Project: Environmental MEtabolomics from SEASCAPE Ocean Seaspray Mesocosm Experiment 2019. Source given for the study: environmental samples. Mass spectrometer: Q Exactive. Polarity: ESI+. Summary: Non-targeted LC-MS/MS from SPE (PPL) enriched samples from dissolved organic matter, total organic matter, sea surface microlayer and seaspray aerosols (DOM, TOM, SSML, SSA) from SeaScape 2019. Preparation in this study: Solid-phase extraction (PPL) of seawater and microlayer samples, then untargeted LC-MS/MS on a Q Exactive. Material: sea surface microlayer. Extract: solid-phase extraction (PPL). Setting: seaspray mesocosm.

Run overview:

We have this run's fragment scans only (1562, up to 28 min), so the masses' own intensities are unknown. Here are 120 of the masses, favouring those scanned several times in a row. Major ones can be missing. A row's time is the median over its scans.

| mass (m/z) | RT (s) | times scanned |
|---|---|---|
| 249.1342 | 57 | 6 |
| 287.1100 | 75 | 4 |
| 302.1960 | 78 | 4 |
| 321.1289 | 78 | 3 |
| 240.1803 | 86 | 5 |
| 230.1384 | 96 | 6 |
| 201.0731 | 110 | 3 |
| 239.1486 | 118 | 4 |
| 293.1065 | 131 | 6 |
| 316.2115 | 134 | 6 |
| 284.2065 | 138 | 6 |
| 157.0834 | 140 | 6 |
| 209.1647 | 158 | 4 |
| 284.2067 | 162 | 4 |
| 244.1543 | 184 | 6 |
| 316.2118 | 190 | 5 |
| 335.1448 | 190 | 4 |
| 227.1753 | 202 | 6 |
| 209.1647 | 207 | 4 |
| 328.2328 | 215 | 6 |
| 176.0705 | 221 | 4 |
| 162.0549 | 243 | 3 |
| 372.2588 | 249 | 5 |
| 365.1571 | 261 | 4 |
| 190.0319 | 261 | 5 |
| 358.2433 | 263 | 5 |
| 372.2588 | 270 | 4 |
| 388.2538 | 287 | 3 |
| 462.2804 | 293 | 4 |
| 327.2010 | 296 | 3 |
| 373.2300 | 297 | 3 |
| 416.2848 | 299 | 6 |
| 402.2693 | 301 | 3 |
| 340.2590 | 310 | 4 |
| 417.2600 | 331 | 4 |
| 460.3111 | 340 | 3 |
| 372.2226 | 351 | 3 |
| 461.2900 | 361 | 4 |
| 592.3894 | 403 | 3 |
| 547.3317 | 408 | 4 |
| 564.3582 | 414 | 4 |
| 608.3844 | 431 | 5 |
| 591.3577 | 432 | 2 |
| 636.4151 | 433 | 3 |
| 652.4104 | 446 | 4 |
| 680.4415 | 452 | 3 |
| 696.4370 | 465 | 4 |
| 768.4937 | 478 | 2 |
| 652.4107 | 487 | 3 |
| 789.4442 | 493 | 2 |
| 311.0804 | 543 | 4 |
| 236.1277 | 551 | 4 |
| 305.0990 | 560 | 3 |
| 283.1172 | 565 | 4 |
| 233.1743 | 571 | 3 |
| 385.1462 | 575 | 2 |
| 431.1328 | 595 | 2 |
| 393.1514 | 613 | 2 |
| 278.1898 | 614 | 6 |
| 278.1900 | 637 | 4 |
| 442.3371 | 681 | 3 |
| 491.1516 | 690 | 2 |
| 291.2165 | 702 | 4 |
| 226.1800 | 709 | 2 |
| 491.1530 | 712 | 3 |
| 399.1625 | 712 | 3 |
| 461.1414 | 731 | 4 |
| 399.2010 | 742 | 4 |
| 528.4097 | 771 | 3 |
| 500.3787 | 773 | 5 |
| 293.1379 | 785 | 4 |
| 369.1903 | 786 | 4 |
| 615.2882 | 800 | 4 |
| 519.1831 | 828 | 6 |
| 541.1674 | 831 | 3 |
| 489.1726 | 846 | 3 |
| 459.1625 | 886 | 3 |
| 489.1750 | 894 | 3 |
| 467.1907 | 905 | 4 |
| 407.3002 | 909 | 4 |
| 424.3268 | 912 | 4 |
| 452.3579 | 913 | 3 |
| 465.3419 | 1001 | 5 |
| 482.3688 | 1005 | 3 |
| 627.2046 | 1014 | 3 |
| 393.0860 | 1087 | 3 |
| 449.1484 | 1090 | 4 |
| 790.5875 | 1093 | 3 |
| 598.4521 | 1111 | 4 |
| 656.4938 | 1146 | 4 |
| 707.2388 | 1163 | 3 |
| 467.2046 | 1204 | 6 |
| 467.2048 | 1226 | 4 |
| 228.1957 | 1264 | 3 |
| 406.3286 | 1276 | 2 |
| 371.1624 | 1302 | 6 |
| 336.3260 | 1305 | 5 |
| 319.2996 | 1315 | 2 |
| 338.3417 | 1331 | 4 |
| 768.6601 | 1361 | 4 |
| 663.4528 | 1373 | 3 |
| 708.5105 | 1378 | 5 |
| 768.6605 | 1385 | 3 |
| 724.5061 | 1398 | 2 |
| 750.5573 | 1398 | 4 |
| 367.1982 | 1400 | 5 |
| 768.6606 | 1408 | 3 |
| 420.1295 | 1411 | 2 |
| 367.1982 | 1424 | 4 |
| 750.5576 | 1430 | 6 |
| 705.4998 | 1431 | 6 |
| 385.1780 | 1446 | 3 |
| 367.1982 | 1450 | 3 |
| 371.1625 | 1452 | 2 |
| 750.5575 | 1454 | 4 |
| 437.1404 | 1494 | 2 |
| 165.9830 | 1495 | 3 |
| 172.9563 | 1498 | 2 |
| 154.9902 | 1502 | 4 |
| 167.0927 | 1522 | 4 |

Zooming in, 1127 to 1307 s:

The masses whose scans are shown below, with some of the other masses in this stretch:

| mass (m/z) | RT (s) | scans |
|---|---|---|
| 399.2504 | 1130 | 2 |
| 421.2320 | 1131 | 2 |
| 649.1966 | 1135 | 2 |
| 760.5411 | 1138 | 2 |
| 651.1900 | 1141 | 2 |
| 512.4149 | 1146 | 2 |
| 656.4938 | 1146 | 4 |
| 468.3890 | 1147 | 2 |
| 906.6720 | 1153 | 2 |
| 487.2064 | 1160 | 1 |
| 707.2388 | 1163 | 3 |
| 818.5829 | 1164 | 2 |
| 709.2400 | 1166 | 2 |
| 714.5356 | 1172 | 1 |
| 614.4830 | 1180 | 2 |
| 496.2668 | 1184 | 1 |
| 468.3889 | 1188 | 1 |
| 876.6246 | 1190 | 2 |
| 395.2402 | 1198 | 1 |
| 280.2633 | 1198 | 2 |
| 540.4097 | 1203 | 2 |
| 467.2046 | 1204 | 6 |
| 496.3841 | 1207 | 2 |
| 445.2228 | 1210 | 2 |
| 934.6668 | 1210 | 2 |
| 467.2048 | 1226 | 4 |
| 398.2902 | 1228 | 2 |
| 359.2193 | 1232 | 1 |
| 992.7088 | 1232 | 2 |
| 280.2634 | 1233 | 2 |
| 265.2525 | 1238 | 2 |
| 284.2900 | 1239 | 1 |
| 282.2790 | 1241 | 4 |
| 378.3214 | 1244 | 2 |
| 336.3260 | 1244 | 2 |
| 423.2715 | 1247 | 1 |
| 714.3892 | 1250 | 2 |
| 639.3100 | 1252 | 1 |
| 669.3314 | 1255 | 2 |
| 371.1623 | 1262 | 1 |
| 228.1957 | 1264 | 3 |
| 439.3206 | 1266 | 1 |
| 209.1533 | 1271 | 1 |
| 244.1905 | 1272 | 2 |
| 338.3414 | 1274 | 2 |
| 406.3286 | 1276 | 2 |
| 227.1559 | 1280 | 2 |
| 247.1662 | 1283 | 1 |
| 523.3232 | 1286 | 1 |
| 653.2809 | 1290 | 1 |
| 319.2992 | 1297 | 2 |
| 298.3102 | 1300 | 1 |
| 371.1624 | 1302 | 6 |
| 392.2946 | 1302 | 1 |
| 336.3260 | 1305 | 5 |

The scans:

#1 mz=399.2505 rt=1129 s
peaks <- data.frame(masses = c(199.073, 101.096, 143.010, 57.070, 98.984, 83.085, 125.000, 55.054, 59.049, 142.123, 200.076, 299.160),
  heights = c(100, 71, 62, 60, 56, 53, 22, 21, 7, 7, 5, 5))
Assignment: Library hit: Tri(butoxyethyl)phosphate; C18H39O7P; [M+H]+; CCCCOCCOP(=O)(OCCOCCCC)OCCOCCCC. Compound class: Organic phosphoric acids and derivatives.
Peak assignments: 55.054 = C4H7+; 57.070 = C4H9+; 59.049 = C3H7O+; 83.085 = C6H11+; 98.984 = H4O4P+; 101.096 = C6H13O+; 125.000 = C2H6O4P+; 143.010 = C2H8O5P+; 199.073 = C6H16O5P+

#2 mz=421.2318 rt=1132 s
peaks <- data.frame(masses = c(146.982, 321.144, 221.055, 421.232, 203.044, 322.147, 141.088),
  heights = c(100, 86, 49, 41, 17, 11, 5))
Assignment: Elutes with scan 1, and together they fit one molecule, C18H39O7P, as [M+H]+ there and [M+Na]+ here. The ion is then C18H39NaO7P+.
Possible structures for C18H39O7P [M+Na]+ (probability): Tri(butoxyethyl)phosphate, CCCCOCCOP(=O)(OCCOCCCC)OCCOCCCC (0.17); none of these (0.83)
Peak assignments: 141.088 = C6H14NaO2+; 146.982 = C2H5NaO4P+; 203.044 = C6H13NaO4P+; 221.055 = C6H15NaO5P+; 321.144 = C12H27NaO6P+; 421.232 = precursor

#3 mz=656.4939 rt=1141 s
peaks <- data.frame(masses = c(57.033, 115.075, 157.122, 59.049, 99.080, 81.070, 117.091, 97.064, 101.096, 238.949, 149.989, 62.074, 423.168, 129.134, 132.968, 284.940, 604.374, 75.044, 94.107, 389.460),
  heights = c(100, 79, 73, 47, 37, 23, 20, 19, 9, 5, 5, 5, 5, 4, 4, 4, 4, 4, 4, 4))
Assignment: Likely formula C33H66O11 ([M+NH4]+, ion C33H70NO11+). (p = 0.95). Likely class: Organooxygen compounds.
Possible structures for C33H66O11 [M+NH4]+ (probability): C=CCOCC(C)OCC(C)OCC(C)OCC(C)OCC(C)OCC(C)OCC(C)OCC(C)OCC(C)OCC(C)O (in silico) (0.10); C=CCOC(C)COC(C)COC(C)COC(C)COC(C)COC(C)COC(C)COC(C)COC(C)COC(C)CO (in silico) (0.08); CCC(C)(C)C(=O)OCC(C)OCC(C)OCC(C)OCC(C)OCC(C)OCC(C)OCC(C)OCC(C)OCC(C)O (0.03); C=CCOCCCOCCCOCCCOCCCOCCCOCCCOCCCOCCCOCCCOCC(C)O (0.03); none of these (0.76)
Peak assignments: 57.033 = C3H5O+; 59.049 = C3H7O+; 75.044 = C3H7O2+; 81.070 = C6H9+; 97.064 = C6H9O+; 99.080 = C6H11O+; 101.096 = C6H13O+; 115.075 = C6H11O2+; 117.091 = C6H13O2+; 157.122 = C9H17O2+

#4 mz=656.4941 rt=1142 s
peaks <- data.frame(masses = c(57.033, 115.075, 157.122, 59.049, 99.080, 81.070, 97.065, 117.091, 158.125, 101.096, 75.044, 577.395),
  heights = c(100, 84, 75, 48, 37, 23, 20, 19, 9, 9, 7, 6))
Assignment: Likely formula C33H66O11 ([M+NH4]+, ion C33H70NO11+). (p = 0.95).
Possible structures for C33H66O11 [M+NH4]+ (probability): C=CCOCC(C)OCC(C)OCC(C)OCC(C)OCC(C)OCC(C)OCC(C)OCC(C)OCC(C)OCC(C)O (in silico) (0.10); C=CCOC(C)COC(C)COC(C)COC(C)COC(C)COC(C)COC(C)COC(C)COC(C)COC(C)CO (in silico) (0.08); CCC(C)(C)C(=O)OCC(C)OCC(C)OCC(C)OCC(C)OCC(C)OCC(C)OCC(C)OCC(C)OCC(C)O (0.03); C=CCOCCCOCCCOCCCOCCCOCCCOCCCOCCCOCCCOCCCOCC(C)O (0.03); none of these (0.76)
Peak assignments: 57.033 = C3H5O+; 59.049 = C3H7O+; 75.044 = C3H7O2+; 81.070 = C6H9+; 97.065 = C6H9O+; 99.080 = C6H11O+; 101.096 = C6H13O+; 115.075 = C6H11O2+; 117.091 = C6H13O2+; 157.122 = C9H17O2+

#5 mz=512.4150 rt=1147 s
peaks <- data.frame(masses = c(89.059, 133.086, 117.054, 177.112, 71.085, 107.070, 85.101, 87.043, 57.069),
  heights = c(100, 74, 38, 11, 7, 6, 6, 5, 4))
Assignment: Likely formula C26H54O8 ([M+NH4]+, ion C26H58NO8+). (p = 0.91). Likely class: Organooxygen compounds.
Possible structures for C26H54O8 [M+NH4]+ (probability): Dodecylheptaglycol, CCCCCCCCCCCCOCCOCCOCCOCCOCCOCCOCCO (0.32); CCCCCCCCCCC(C)OCCOCCOCCOCCOCCOCCOCCO (in silico) (0.04); none of these (0.64)
Peak assignments: 57.069 = C4H9+; 71.085 = C5H11+; 85.101 = C6H13+; 87.043 = C4H7O2+; 89.059 = C4H9O2+; 107.070 = C4H11O3+; 117.054 = C5H9O3+; 133.086 = C6H13O3+; 177.112 = C8H17O4+

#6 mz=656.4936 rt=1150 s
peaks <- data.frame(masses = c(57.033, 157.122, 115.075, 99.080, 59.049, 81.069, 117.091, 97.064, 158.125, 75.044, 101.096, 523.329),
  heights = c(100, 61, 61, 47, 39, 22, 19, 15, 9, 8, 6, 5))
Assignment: Likely formula C33H66O11 ([M+NH4]+, ion C33H70NO11+). (p = 0.95). Likely class: Organooxygen compounds.
Possible structures for C33H66O11 [M+NH4]+ (probability): C=CCOCC(C)OCC(C)OCC(C)OCC(C)OCC(C)OCC(C)OCC(C)OCC(C)OCC(C)OCC(C)O (in silico) (0.10); C=CCOC(C)COC(C)COC(C)COC(C)COC(C)COC(C)COC(C)COC(C)COC(C)COC(C)CO (in silico) (0.08); CCC(C)(C)C(=O)OCC(C)OCC(C)OCC(C)OCC(C)OCC(C)OCC(C)OCC(C)OCC(C)OCC(C)O (0.03); C=CCOCCCOCCCOCCCOCCCOCCCOCCCOCCCOCCCOCCCOCC(C)O (0.03); none of these (0.76)
Peak assignments: 57.033 = C3H5O+; 59.049 = C3H7O+; 75.044 = C3H7O2+; 81.069 = C6H9+; 97.064 = C6H9O+; 99.080 = C6H11O+; 101.096 = C6H13O+; 115.075 = C6H11O2+; 117.091 = C6H13O2+; 157.122 = C9H17O2+

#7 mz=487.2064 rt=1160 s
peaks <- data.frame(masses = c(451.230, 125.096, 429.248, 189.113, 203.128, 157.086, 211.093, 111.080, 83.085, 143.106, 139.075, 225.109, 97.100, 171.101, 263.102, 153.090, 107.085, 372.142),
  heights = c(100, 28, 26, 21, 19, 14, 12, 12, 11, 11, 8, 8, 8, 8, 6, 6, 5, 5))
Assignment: Losses from the precursor: HCl to 451.230. Low-mass fragments fit 171.101 C9H15O3+, 157.086 C8H13O3+, 143.106 C8H15O2+, 139.075 C8H11O2+, 125.096 C8H13O+, 111.080 C7H11O+, 83.085 C6H11+. No formula scored well. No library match.

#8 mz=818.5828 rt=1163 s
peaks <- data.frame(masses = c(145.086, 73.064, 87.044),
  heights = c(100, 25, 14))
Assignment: Low-mass fragments fit 145.086 C7H13O3+, 87.044 C4H7O2+, 73.064 C4H9O+. No formula scored well. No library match.

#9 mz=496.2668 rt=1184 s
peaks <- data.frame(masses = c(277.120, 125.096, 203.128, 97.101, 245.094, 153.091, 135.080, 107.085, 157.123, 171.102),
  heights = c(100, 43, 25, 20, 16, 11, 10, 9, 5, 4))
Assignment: Likely formula C23H39ClO8 ([M+NH4]+, ion C23H43ClNO8+). (p = 0.77).
Peak assignments: 97.101 = C7H13+; 107.085 = C8H11+; 125.096 = C8H13O+; 135.080 = C9H11O+; 153.091 = C9H13O2+; 157.123 = C9H17O2+; 171.102 = C9H15O3+; 203.128 = C10H19O4+; 245.094 = C12H18ClO3+; 277.120 = C13H22ClO4+

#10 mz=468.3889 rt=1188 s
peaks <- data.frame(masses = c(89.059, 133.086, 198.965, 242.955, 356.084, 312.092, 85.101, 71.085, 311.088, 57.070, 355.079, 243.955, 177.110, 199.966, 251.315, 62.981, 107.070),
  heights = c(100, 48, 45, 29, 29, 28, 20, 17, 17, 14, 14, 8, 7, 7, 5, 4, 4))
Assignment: [M+NH4]+ of C24H50O7; a weak lead is Hexaethylene glycol monododecyl ether, CCCCCCCCCCCCOCCOCCOCCOCCOCCOCCO or something close to it. (p = 0.52). Likely class: Organooxygen compounds.
Possible structures for C24H50O7 [M+NH4]+ (probability): Hexaethylene glycol monododecyl ether, CCCCCCCCCCCCOCCOCCOCCOCCOCCOCCO (0.32); none of these (0.68)
Peak assignments: 57.070 = C4H9+; 71.085 = C5H11+; 85.101 = C6H13+; 107.070 = C4H11O3+

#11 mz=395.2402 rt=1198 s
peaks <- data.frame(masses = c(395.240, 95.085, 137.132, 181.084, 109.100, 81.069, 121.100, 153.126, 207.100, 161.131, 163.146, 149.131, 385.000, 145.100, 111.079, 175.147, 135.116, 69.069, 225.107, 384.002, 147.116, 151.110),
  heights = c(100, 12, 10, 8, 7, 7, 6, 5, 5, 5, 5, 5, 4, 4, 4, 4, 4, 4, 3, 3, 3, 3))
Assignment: Best ion formula, uncertain: C20H36NaO6+. (p = 0.59).
Peak assignments: 69.069 = C5H9+; 81.069 = C6H9+; 95.085 = C7H11+; 109.100 = C8H13+; 111.079 = C7H11O+; 121.100 = C9H13+; 135.116 = C10H15+; 137.132 = C10H17+; 145.100 = C11H13+; 147.116 = C11H15+; 151.110 = C8H16NaO+; 153.126 = C10H17O+; 175.147 = C13H19+; 181.084 = C8H14NaO3+; 207.100 = C12H15O3+; 395.240 = precursor

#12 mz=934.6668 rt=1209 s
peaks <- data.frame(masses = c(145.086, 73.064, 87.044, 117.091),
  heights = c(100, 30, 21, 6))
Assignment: Low-mass fragments fit 145.086 C7H13O3+, 117.091 C6H13O2+, 87.044 C4H7O2+, 73.064 C4H9O+. No formula scored well. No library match.

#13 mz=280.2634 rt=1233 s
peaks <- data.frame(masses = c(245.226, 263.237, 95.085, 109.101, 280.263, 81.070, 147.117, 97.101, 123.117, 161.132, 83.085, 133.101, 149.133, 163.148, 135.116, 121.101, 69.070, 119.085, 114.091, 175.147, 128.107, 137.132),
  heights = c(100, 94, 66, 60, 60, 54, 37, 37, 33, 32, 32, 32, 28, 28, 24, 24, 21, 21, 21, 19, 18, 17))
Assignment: Probably FA 18:2 amide, C18H33NO, as [M+H]+. (p = 0.78).
Peak assignments: 69.070 = C5H9+; 81.070 = C6H9+; 83.085 = C6H11+; 95.085 = C7H11+; 97.101 = C7H13+; 109.101 = C8H13+; 114.091 = C6H12NO+; 119.085 = C9H11+; 121.101 = C9H13+; 123.117 = C9H15+; 128.107 = C7H14NO+; 133.101 = C10H13+; 135.116 = C10H15+; 137.132 = C10H17+; 147.117 = C11H15+; 149.133 = C11H17+; 163.148 = C12H19+; 245.226 = C18H29+; 263.237 = C18H31O+; 280.263 = precursor

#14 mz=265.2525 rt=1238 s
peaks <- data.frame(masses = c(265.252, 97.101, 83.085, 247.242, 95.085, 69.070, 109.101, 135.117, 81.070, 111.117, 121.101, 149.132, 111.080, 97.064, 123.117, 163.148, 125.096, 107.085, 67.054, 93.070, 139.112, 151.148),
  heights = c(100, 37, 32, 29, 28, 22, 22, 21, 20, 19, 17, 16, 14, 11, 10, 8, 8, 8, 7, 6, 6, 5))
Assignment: Ion formula C18H33O+; adduct and structure open. (p = 1.00).
Peak assignments: 67.054 = C5H7+; 69.070 = C5H9+; 81.070 = C6H9+; 83.085 = C6H11+; 93.070 = C7H9+; 95.085 = C7H11+; 97.064 = C6H9O+; 97.101 = C7H13+; 107.085 = C8H11+; 109.101 = C8H13+; 111.080 = C7H11O+; 111.117 = C8H15+; 121.101 = C9H13+; 123.117 = C9H15+; 125.096 = C8H13O+; 135.117 = C10H15+; 139.112 = C9H15O+; 149.132 = C11H17+; 151.148 = C11H19+; 163.148 = C12H19+; 247.242 = C18H31+; 265.252 = precursor

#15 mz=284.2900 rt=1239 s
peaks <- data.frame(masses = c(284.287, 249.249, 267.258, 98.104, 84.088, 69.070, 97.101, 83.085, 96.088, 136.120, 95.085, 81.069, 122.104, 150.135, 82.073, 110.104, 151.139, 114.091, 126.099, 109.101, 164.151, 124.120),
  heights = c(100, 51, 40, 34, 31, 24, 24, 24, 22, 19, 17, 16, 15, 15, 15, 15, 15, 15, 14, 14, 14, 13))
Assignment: Low-mass fragments fit 83.085 C6H11+, 81.069 C6H9+, 69.070 C5H9+. No formula scored well. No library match.

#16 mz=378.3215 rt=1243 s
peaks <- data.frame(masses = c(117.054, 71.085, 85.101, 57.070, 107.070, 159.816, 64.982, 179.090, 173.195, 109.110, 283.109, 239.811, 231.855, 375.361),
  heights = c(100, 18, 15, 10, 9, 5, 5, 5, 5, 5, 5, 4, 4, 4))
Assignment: Likely formula C20H40O5 ([M+NH4]+, ion C20H44NO5+). (p = 0.93).
Possible structures for C20H40O5 [M+NH4]+ (probability): methyl 2-[2-(2-tridecoxyethoxy)ethoxy]acetate, CCCCCCCCCCCCCOCCOCCOCC(=O)OC (0.43); 3-[2-(2-tridecoxyethoxy)ethoxy]propanoic acid, CCCCCCCCCCCCCOCCOCCOCCC(=O)O (0.04); none of these (0.53)
Peak assignments: 57.070 = C4H9+; 71.085 = C5H11+; 85.101 = C6H13+; 107.070 = C4H11O3+; 117.054 = C5H9O3+; 179.090 = C7H15O5+

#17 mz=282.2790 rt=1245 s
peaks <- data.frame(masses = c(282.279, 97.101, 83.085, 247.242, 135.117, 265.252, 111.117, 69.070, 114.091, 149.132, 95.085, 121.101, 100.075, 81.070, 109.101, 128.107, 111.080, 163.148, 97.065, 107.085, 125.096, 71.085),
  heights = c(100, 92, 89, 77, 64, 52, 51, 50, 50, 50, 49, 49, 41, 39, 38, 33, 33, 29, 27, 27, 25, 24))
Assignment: A weak lead: FA 18:1 amide, C18H35NO, [M+H]+. (p = 0.52).
Peak assignments: 69.070 = C5H9+; 71.085 = C5H11+; 81.070 = C6H9+; 83.085 = C6H11+; 95.085 = C7H11+; 97.065 = C6H9O+; 97.101 = C7H13+; 100.075 = C5H10NO+; 107.085 = C8H11+; 109.101 = C8H13+; 111.080 = C7H11O+; 111.117 = C8H15+; 114.091 = C6H12NO+; 121.101 = C9H13+; 125.096 = C8H13O+; 128.107 = C7H14NO+; 135.117 = C10H15+; 149.132 = C11H17+; 247.242 = C18H31+; 265.252 = C18H33O+; 282.279 = precursor

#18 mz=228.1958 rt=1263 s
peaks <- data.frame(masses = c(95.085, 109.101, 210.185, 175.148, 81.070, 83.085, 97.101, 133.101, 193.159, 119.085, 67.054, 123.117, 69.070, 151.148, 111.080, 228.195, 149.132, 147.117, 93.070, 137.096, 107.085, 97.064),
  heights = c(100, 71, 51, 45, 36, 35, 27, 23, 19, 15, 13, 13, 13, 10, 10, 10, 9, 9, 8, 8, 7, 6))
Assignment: Ion formula C13H26NO2+; adduct and structure open. (p = 1.00). Likely class: Fatty Acyls.
Peak assignments: 67.054 = C5H7+; 69.070 = C5H9+; 81.070 = C6H9+; 83.085 = C6H11+; 93.070 = C7H9+; 95.085 = C7H11+; 97.064 = C6H9O+; 97.101 = C7H13+; 107.085 = C8H11+; 109.101 = C8H13+; 111.080 = C7H11O+; 119.085 = C9H11+; 123.117 = C9H15+; 133.101 = C10H13+; 147.117 = C11H15+; 149.132 = C11H17+; 151.148 = C11H19+; 175.148 = C13H19+; 193.159 = C13H21O+; 210.185 = C13H24NO+; 228.195 = precursor

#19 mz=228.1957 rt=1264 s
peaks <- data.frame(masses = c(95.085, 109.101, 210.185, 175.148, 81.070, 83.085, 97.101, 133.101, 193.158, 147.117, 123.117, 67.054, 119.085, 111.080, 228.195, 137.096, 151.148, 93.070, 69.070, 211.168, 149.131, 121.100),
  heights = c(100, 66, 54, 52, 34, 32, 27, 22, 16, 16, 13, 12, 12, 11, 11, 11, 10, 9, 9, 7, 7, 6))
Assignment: Ion formula C13H26NO2+; adduct and structure open. (p = 1.00). Likely class: Fatty Acyls.
Peak assignments: 67.054 = C5H7+; 69.070 = C5H9+; 81.070 = C6H9+; 83.085 = C6H11+; 93.070 = C7H9+; 95.085 = C7H11+; 97.101 = C7H13+; 109.101 = C8H13+; 111.080 = C7H11O+; 119.085 = C9H11+; 121.100 = C9H13+; 123.117 = C9H15+; 133.101 = C10H13+; 147.117 = C11H15+; 149.131 = C11H17+; 151.148 = C11H19+; 175.148 = C13H19+; 193.158 = C13H21O+; 210.185 = C13H24NO+; 228.195 = precursor

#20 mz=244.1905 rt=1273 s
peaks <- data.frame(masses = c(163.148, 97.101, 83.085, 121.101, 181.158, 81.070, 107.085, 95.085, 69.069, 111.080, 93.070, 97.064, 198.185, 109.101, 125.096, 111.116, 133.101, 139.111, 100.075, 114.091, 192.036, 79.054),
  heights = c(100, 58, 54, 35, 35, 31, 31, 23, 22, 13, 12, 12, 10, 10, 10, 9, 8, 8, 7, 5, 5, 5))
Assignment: Ion formula C13H26NO3+; adduct and structure open. (p = 1.00).
Peak assignments: 69.069 = C5H9+; 79.054 = C6H7+; 81.070 = C6H9+; 83.085 = C6H11+; 93.070 = C7H9+; 95.085 = C7H11+; 97.064 = C6H9O+; 97.101 = C7H13+; 100.075 = C5H10NO+; 107.085 = C8H11+; 109.101 = C8H13+; 111.080 = C7H11O+; 111.116 = C8H15+; 114.091 = C6H12NO+; 121.101 = C9H13+; 125.096 = C8H13O+; 133.101 = C10H13+; 139.111 = C9H15O+; 163.148 = C12H19+; 181.158 = C12H21O+; 198.185 = C12H24NO+

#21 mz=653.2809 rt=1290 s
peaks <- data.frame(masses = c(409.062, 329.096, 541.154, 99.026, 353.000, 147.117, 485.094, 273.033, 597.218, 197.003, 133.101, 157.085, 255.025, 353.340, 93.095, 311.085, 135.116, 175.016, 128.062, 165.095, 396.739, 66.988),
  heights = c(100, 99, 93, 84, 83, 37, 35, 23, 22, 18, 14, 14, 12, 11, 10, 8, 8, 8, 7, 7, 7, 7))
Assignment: Losses from the precursor: C4H8 to 597.218. Low-mass fragments fit 147.117 C11H15+, 135.116 C10H15+, 133.101 C10H13+. No formula scored well. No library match.

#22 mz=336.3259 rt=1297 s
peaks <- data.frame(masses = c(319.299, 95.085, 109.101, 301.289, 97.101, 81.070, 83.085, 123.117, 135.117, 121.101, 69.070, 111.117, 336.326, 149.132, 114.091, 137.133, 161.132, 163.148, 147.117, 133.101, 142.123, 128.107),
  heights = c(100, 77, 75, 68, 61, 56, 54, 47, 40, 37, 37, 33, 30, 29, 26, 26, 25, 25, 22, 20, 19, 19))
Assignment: Likely formula C22H41NO ([M+H]+, ion C22H42NO+). (p = 0.93).
Peak assignments: 69.070 = C5H9+; 81.070 = C6H9+; 83.085 = C6H11+; 95.085 = C7H11+; 97.101 = C7H13+; 109.101 = C8H13+; 111.117 = C8H15+; 114.091 = C6H12NO+; 121.101 = C9H13+; 123.117 = C9H15+; 128.107 = C7H14NO+; 133.101 = C10H13+; 135.117 = C10H15+; 137.133 = C10H17+; 142.123 = C8H16NO+; 147.117 = C11H15+; 149.132 = C11H17+; 161.132 = C12H17+; 163.148 = C12H19+; 301.289 = C22H37+; 319.299 = C22H39O+; 336.326 = precursor

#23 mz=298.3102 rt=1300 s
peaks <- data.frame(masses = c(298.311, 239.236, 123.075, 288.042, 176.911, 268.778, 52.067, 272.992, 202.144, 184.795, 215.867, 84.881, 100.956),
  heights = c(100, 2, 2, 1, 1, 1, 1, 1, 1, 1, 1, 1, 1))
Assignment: Ion formula C19H40NO+; adduct and structure open.

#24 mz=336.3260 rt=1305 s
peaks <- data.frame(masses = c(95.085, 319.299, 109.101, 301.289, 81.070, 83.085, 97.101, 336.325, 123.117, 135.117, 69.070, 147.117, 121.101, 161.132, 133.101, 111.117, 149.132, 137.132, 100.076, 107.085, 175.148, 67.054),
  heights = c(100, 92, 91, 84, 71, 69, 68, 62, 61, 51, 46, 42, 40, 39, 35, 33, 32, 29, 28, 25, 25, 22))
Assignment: Likely formula C22H41NO ([M+H]+, ion C22H42NO+). (p = 0.94).
Peak assignments: 67.054 = C5H7+; 69.070 = C5H9+; 81.070 = C6H9+; 83.085 = C6H11+; 95.085 = C7H11+; 97.101 = C7H13+; 100.076 = C5H10NO+; 107.085 = C8H11+; 109.101 = C8H13+; 111.117 = C8H15+; 121.101 = C9H13+; 123.117 = C9H15+; 133.101 = C10H13+; 135.117 = C10H15+; 137.132 = C10H17+; 147.117 = C11H15+; 149.132 = C11H17+; 161.132 = C12H17+; 175.148 = C13H19+; 301.289 = C22H37+; 319.299 = C22H39O+; 336.325 = precursor

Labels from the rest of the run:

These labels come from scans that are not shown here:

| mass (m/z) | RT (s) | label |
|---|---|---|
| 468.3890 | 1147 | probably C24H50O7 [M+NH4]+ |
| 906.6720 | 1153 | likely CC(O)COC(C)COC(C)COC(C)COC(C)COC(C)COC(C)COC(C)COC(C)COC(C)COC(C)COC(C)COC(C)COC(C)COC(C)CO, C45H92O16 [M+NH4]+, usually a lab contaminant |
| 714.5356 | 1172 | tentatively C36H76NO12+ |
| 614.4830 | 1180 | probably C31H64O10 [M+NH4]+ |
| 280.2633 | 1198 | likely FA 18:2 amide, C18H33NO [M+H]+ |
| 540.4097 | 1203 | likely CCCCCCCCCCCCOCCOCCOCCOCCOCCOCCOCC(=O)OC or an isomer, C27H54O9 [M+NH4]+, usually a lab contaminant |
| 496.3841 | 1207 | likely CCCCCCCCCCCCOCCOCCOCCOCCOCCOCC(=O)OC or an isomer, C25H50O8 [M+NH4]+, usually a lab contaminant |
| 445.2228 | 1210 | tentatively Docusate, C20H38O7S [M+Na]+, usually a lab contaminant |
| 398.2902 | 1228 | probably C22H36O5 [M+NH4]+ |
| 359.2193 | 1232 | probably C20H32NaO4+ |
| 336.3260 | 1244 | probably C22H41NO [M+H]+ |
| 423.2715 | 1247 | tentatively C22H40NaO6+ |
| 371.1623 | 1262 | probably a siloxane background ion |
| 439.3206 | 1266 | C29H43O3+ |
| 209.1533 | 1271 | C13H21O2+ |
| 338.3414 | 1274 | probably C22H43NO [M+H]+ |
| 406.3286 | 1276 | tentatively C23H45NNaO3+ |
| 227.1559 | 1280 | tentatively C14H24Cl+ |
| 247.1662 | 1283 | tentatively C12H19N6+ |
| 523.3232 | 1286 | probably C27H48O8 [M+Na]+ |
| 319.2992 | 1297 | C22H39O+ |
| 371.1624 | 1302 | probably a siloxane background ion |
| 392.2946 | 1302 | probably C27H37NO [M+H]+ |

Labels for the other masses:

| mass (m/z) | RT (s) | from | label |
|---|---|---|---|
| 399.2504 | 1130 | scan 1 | putatively Tri(butoxyethyl)phosphate, C18H39O7P [M+H]+, usually a lab contaminant |
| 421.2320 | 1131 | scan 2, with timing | probably [M+Na]+ of the molecule that gives 399.2504 (putatively Tri(butoxyethyl)phosphate), usually a lab contaminant |
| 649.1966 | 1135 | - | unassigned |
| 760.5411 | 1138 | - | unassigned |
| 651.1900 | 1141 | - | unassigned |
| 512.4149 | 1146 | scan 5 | probably C26H54O8 [M+NH4]+ |
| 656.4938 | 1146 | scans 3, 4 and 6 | probably C33H66O11 [M+NH4]+ |
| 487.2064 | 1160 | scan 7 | unassigned |
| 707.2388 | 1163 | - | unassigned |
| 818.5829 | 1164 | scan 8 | unassigned |
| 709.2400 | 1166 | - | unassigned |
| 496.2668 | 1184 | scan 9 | probably C23H39ClO8 [M+NH4]+ |
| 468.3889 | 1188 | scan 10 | tentatively Hexaethylene glycol monododecyl ether or an isomer, C24H50O7 [M+NH4]+, usually a lab contaminant |
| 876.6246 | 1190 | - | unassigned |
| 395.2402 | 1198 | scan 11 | tentatively C20H36NaO6+ |
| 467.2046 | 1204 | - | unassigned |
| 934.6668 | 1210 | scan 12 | unassigned |
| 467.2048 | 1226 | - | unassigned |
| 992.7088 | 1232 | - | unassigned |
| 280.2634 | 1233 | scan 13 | likely FA 18:2 amide, C18H33NO [M+H]+ |
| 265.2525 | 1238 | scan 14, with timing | probably [M+H-NH3]+ of the molecule that gives 282.2790 (tentatively FA 18:1 amide), usually a lab contaminant |
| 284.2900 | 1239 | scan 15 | unassigned |
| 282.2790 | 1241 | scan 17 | tentatively FA 18:1 amide, C18H35NO [M+H]+, usually a lab contaminant |
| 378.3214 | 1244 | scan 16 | probably C20H40O5 [M+NH4]+ |
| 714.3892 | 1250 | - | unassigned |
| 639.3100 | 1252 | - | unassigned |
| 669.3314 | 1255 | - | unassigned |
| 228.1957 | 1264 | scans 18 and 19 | C13H26NO2+ |
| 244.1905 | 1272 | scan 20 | C13H26NO3+ |
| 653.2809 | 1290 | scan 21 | unassigned |
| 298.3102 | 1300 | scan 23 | probably C19H40NO+ |
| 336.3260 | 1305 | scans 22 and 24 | probably C22H41NO [M+H]+ |

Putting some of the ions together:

- At 1130 s, 2 masses probably come from one molecule, putatively Tri(butoxyethyl)phosphate (C18H39O7P), usually a lab contaminant: 399.2504 [M+H]+ and 421.2320 [M+Na]+.
- At 1241 s, 2 masses probably come from one molecule, tentatively FA 18:1 amide (C18H35NO), usually a lab contaminant: 282.2790 [M+H]+ and 265.2525 [M+H-NH3]+.